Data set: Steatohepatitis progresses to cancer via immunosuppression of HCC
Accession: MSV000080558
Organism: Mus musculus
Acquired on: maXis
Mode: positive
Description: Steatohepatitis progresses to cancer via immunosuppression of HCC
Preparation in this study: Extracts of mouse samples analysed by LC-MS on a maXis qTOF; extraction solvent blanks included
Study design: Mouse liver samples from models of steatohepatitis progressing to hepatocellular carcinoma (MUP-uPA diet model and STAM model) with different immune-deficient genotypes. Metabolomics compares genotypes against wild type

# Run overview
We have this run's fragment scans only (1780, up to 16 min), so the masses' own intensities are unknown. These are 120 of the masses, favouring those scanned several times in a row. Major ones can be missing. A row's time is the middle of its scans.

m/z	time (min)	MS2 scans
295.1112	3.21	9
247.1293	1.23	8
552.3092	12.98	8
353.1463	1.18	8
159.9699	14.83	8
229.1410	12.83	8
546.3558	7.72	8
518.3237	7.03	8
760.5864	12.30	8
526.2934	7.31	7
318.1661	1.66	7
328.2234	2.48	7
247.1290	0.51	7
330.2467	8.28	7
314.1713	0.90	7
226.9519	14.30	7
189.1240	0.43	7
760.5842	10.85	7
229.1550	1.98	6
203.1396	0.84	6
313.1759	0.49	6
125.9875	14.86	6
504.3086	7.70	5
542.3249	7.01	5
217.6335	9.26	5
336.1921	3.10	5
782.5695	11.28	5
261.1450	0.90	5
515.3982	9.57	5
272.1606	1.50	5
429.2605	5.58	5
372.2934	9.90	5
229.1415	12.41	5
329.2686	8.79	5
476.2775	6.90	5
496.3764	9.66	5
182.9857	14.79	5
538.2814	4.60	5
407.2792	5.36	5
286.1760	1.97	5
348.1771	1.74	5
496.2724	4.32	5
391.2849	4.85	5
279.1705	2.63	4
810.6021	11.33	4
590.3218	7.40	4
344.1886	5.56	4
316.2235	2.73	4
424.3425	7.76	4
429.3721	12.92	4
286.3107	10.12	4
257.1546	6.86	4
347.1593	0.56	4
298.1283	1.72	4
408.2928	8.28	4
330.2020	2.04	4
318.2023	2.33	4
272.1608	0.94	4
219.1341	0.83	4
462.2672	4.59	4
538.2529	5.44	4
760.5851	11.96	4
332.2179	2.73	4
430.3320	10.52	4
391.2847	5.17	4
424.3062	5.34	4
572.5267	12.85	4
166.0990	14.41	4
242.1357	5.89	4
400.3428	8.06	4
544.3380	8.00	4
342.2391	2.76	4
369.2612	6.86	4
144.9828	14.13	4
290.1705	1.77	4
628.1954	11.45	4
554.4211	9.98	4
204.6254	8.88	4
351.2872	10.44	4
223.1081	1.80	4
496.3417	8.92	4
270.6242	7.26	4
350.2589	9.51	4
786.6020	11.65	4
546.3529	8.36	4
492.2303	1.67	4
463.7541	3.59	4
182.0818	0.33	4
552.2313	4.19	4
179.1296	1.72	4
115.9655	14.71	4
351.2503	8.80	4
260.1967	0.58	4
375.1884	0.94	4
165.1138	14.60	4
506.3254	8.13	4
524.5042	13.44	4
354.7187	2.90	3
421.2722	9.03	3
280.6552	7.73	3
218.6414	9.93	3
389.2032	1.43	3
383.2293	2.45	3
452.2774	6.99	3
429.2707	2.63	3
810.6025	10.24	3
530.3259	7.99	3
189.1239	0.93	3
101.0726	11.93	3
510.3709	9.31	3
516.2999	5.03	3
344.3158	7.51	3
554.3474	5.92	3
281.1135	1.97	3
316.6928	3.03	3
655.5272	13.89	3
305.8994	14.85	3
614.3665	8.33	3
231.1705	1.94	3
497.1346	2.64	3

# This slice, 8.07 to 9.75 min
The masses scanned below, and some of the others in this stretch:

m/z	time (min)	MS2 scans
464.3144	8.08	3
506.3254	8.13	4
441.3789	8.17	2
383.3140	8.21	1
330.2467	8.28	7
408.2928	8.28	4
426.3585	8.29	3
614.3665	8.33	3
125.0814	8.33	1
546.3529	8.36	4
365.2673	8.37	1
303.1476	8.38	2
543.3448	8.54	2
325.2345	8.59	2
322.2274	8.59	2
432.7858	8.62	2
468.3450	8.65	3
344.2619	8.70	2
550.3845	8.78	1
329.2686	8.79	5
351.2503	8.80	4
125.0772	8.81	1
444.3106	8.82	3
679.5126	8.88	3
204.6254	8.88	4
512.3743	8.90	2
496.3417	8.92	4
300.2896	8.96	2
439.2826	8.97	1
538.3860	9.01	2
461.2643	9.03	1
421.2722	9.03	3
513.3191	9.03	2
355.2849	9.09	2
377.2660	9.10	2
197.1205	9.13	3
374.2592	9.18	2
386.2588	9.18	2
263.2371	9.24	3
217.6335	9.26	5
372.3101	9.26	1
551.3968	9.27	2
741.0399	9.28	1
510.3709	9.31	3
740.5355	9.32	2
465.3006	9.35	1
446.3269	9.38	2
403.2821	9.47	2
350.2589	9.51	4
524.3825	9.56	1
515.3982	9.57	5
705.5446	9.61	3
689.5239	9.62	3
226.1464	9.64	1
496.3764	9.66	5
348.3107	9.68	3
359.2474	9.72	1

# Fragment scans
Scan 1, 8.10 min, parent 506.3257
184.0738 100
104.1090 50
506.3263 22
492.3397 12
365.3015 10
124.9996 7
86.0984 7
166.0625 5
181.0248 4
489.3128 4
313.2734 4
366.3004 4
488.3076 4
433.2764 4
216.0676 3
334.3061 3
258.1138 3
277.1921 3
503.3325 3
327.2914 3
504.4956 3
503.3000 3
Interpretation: Tentative composition C25H49NO7P+. A better scan would help confirm this.
Peaks: 124.9996 = C2H6O4P+; 166.0625 = C5H13NO3P+; 184.0738 = C5H15NO4P+; 313.2734 = C19H37O3+ (C6H12NO4P lost); 366.3004 = C22H40NO3+ (C3H9O4P lost); 506.3263 = C25H49NO7P+ precursor

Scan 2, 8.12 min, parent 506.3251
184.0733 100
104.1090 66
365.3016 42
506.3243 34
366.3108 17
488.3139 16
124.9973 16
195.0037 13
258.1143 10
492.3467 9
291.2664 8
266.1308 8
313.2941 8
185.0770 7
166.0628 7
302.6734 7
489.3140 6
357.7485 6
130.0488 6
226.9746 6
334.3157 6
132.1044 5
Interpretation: Tentative composition C25H49NO7P+. A better scan would help confirm this.

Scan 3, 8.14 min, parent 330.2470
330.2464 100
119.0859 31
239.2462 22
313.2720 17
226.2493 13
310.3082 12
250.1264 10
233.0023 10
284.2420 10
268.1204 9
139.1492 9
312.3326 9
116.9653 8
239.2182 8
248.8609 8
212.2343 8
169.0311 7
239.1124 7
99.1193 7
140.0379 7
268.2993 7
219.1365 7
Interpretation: Losses from the precursor: CH2O2 to 284.2420. By mass alone: 139.1492 C10H19+, 119.0859 C9H11+.

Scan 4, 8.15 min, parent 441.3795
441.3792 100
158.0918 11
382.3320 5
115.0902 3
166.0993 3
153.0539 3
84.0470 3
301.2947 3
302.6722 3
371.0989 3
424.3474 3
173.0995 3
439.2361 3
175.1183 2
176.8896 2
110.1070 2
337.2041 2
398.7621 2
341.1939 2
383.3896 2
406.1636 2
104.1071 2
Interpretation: Tentative composition C24H49N4O3+.

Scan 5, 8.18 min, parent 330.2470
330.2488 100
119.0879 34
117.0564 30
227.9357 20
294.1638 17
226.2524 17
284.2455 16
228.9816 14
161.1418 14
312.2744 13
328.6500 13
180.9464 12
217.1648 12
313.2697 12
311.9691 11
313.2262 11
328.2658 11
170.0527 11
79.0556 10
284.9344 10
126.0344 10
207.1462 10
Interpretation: Not annotated.

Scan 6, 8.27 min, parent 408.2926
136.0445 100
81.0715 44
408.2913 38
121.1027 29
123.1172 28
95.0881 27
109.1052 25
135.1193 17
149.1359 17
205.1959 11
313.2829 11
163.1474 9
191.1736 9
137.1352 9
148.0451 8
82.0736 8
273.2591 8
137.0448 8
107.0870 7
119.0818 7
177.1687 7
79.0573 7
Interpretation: The ion is C24H42NO2S+. A better scan would help confirm this. Much of the strong signal is not assigned to this ion.

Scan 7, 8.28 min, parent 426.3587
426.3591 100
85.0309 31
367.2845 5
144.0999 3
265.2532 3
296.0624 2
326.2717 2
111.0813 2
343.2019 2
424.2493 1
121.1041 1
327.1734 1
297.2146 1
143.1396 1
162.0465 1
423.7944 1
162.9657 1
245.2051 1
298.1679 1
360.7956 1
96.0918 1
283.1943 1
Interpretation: The ion is C25H48NO4+.

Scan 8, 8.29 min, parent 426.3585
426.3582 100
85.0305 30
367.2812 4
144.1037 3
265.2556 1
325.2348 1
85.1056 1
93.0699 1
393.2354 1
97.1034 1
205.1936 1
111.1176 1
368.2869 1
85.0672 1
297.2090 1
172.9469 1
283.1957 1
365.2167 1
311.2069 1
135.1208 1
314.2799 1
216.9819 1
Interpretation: The ion is C25H48NO4+. A better scan would help confirm this.

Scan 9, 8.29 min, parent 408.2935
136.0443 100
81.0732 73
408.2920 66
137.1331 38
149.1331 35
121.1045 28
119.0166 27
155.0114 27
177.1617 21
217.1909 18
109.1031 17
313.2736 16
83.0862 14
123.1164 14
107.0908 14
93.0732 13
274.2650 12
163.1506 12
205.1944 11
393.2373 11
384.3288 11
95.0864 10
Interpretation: By mass alone: 149.1331 C11H17+, 137.1331 C10H17+, 95.0864 C7H11+, 83.0862 C6H11+.

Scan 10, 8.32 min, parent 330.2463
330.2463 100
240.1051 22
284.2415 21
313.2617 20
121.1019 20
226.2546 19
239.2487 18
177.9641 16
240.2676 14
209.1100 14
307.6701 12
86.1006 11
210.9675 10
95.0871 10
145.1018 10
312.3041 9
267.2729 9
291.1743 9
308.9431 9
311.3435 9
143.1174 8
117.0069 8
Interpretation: Losses from the precursor: CH2O2 to 284.2415. By mass alone: 121.1019 C9H13+.

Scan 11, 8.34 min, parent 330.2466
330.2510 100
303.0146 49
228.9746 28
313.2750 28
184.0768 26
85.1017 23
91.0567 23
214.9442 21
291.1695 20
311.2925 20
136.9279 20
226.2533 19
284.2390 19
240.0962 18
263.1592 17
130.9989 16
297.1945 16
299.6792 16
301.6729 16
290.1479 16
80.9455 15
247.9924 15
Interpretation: By mass alone: 85.1017 C6H13+.

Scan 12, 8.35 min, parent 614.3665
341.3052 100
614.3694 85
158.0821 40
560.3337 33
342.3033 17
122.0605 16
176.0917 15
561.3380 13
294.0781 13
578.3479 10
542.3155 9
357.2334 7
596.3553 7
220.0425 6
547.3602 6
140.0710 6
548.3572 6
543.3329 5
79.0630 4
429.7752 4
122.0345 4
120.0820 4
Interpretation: By mass alone: 158.0821 C7H12NO3+, 140.0710 C7H10NO2+, 122.0605 C7H8NO+. Candidate ion formulas, none certain: C30H52N3O10+ 0.15.

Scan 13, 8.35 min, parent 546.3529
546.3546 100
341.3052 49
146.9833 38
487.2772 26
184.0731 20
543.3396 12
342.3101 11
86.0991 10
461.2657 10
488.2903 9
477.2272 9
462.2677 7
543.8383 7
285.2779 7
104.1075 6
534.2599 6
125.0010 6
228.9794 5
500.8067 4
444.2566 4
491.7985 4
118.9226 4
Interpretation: The ion is C26H54NNaO7P+. A better scan would help confirm this.

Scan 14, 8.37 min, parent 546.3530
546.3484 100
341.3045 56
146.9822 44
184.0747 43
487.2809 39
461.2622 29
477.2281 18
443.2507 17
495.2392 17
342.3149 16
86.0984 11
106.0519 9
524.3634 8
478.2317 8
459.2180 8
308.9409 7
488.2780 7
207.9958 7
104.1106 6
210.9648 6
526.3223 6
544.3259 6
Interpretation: Losses from the precursor: C3H9N to 487.2809. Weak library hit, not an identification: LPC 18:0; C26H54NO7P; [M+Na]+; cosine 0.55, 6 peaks.

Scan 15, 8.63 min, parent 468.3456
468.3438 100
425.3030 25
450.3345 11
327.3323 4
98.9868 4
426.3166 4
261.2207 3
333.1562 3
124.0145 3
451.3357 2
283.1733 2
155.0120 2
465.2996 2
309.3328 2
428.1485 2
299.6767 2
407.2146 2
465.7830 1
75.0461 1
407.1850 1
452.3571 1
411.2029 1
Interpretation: Probably LPE O-18:0, C23H50NO6P, as [M+H]+. A better scan would help confirm this.
Peaks: 425.3030 = C21H46O6P+ (C2H5N lost); 450.3345 = C23H49NO5P+ (H2O lost); 468.3438 = C23H51NO6P+ precursor

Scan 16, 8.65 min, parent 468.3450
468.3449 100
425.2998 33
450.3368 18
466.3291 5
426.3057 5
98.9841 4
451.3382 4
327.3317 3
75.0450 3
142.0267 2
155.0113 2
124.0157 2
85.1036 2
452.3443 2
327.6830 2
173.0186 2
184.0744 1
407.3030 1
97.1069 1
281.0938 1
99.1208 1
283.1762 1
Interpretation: Tentative composition C23H51NO6P+. A better scan would help confirm this.

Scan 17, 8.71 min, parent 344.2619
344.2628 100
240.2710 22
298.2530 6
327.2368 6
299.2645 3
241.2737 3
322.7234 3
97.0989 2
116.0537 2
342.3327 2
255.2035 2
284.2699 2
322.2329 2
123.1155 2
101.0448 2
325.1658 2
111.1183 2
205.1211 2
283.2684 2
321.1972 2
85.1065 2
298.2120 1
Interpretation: Tentative composition C19H38NO2S+. A better scan would help confirm this.

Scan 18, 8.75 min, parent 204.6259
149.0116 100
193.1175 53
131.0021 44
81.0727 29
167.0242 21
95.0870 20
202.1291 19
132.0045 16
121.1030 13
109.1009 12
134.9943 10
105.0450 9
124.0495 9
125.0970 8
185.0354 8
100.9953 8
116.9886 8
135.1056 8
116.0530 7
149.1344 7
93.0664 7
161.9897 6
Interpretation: Unknown.

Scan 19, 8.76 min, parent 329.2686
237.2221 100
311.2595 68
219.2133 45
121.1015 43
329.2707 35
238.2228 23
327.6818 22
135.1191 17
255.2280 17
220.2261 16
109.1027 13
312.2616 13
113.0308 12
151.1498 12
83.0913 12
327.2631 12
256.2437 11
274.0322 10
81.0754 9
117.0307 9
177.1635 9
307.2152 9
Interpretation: A weak lead: MG 16:1, C19H36O4, [M+H]+.

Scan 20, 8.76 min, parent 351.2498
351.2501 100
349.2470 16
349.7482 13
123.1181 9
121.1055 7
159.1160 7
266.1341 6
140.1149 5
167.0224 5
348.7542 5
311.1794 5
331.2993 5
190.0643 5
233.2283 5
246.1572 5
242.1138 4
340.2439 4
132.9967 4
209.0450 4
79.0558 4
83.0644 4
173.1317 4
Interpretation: Elutes with scan 19, and together they fit one molecule, C19H36O4, as [M+H]+ there and [M+Na]+ here. So this ion is probably C19H36NaO4+.

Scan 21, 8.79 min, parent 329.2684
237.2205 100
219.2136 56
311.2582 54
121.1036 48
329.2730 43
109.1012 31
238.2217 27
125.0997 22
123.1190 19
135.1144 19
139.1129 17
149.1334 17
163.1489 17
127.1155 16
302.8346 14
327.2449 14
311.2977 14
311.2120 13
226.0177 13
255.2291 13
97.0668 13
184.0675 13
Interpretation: The ion is C19H37O4+. A better scan would help confirm this. Much of the strong signal is not assigned to this ion.

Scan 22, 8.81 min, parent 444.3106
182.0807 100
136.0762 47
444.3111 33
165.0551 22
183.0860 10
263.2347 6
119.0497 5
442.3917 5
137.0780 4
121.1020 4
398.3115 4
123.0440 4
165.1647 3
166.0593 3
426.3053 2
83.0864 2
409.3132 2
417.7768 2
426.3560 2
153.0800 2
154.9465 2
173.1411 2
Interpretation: The ion is C27H42NO4+. A better scan would help confirm this.

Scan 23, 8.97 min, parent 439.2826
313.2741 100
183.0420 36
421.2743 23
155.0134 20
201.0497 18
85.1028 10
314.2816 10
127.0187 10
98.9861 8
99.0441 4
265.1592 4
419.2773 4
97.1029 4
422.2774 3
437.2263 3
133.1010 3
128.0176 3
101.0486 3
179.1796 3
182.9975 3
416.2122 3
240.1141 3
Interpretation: Tentatively CCCCCCCCCCCCCCCC(=O)OCC(O)COP(=O)(O)OCC or a related isomer (C21H43O7P, [M+H]+). Class: Glycerophospholipids.
Peaks: 99.0441 = C5H7O2+; 183.0420 = C5H12O5P+; 313.2741 = C19H37O3+ (C2H7O4P lost); 421.2743 = C21H42O6P+ (H2O lost)

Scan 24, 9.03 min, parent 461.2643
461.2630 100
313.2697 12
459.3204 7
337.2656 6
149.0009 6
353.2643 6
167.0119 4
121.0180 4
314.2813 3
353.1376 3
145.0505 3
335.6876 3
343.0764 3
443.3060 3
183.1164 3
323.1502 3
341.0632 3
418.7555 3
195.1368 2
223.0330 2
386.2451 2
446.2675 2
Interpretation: Appears at about the same time as scan 23, and together they fit one molecule, C21H43O7P, as [M+H]+ there and [M+Na]+ here. The ion is then C21H43NaO7P+.

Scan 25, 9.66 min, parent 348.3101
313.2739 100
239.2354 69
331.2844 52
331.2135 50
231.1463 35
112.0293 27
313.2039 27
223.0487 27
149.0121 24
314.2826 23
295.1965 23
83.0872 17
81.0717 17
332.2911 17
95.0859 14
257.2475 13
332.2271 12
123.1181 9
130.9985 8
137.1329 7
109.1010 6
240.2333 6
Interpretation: The ion is C19H42NO4+. A better scan would help confirm this.

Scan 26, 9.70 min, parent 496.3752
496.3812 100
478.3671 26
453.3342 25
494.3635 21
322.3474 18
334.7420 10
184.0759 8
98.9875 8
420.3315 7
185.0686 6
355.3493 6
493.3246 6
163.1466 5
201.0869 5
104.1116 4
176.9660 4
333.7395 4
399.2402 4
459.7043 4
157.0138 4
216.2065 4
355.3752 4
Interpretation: Losses from the precursor: H2O to 478.3671. Candidate ion formulas, none certain: C25H55NO6P+ 0.85. If right, neutral C25H54NO6P, [M+H]+. Under C25H55NO6P+: fragment formulas: 478.3671 C25H53NO5P+, 453.3342 C23H50O6P+, 322.3474 C22H44N+.

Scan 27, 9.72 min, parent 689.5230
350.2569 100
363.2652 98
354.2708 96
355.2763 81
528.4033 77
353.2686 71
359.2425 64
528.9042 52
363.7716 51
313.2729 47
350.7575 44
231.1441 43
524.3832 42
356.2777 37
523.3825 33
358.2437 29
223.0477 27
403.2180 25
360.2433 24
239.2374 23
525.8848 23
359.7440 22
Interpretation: Tentative composition C37H74N2O7P+. This ion alone may not settle the call.

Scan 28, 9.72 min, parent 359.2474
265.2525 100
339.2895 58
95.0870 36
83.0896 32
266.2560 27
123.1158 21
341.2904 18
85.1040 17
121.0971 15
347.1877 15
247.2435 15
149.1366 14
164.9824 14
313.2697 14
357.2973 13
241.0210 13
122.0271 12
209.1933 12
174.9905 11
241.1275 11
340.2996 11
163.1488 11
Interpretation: By mass alone: 163.1488 C12H19+, 121.0971 C4H13N2O2+.

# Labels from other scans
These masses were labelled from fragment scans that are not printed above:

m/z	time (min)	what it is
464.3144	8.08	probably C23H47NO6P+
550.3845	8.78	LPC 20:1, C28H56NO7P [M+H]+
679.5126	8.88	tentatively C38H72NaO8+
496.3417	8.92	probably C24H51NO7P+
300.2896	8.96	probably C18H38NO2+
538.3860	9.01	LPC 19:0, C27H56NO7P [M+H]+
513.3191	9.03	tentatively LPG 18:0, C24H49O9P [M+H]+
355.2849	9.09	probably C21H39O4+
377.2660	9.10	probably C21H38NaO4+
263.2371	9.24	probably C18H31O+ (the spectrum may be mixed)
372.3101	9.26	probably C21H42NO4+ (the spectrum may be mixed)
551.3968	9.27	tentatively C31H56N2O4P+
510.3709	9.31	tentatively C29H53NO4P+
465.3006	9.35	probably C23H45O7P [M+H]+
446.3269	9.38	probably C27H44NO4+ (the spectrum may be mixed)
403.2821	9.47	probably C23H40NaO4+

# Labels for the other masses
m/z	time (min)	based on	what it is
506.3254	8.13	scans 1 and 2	tentatively C25H49NO7P+
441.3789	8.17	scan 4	tentatively C24H49N4O3+
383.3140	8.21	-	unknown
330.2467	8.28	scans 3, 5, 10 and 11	unknown
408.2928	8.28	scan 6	probably C24H42NO2S+ (the spectrum may be mixed)
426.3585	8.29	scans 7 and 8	probably C25H48NO4+
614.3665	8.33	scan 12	unknown
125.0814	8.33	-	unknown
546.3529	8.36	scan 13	probably C26H54NNaO7P+
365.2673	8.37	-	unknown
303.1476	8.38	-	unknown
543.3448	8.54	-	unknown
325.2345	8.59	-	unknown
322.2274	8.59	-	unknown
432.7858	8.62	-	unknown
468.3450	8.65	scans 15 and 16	likely LPE O-18:0, C23H50NO6P [M+H]+
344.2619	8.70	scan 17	tentatively C19H38NO2S+
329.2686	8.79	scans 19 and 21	tentatively MG 16:1, C19H36O4 [M+H]+
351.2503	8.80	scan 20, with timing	probably [M+Na]+ of the molecule that gives 329.2686 (tentatively MG 16:1)
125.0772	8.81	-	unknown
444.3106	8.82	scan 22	probably C27H42NO4+
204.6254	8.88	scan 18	unknown
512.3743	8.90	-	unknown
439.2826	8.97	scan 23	tentatively CCCCCCCCCCCCCCCC(=O)OCC(O)COP(=O)(O)OCC or an isomer, C21H43O7P [M+H]+
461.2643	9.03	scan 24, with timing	probably [M+Na]+ of the molecule that gives 439.2826 (tentatively CCCCCCCCCCCCCCCC(=O)OCC(O)COP(=O)(O)OCC or an isomer)
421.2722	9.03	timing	probably [M+H-H2O]+ of the molecule that gives 439.2826 (tentatively CCCCCCCCCCCCCCCC(=O)OCC(O)COP(=O)(O)OCC or an isomer)
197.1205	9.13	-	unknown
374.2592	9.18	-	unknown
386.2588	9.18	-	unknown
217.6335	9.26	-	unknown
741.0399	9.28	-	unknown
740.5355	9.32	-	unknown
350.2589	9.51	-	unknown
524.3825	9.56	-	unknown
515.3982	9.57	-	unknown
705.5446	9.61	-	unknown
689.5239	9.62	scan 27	tentatively C37H74N2O7P+
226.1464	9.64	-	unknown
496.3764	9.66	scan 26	unknown
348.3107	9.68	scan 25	probably C19H42NO4+
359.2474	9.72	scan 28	unknown

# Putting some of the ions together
- At 8.79 min, 2 masses probably come from one molecule, tentatively MG 16:1 (C19H36O4): 329.2686 [M+H]+ and 351.2503 [M+Na]+.
- At 8.97 min, 3 masses probably come from one molecule, tentatively CCCCCCCCCCCCCCCC(=O)OCC(O)COP(=O)(O)OCC or an isomer (C21H43O7P): 439.2826 [M+H]+, 461.2643 [M+Na]+ and 421.2722 [M+H-H2O]+.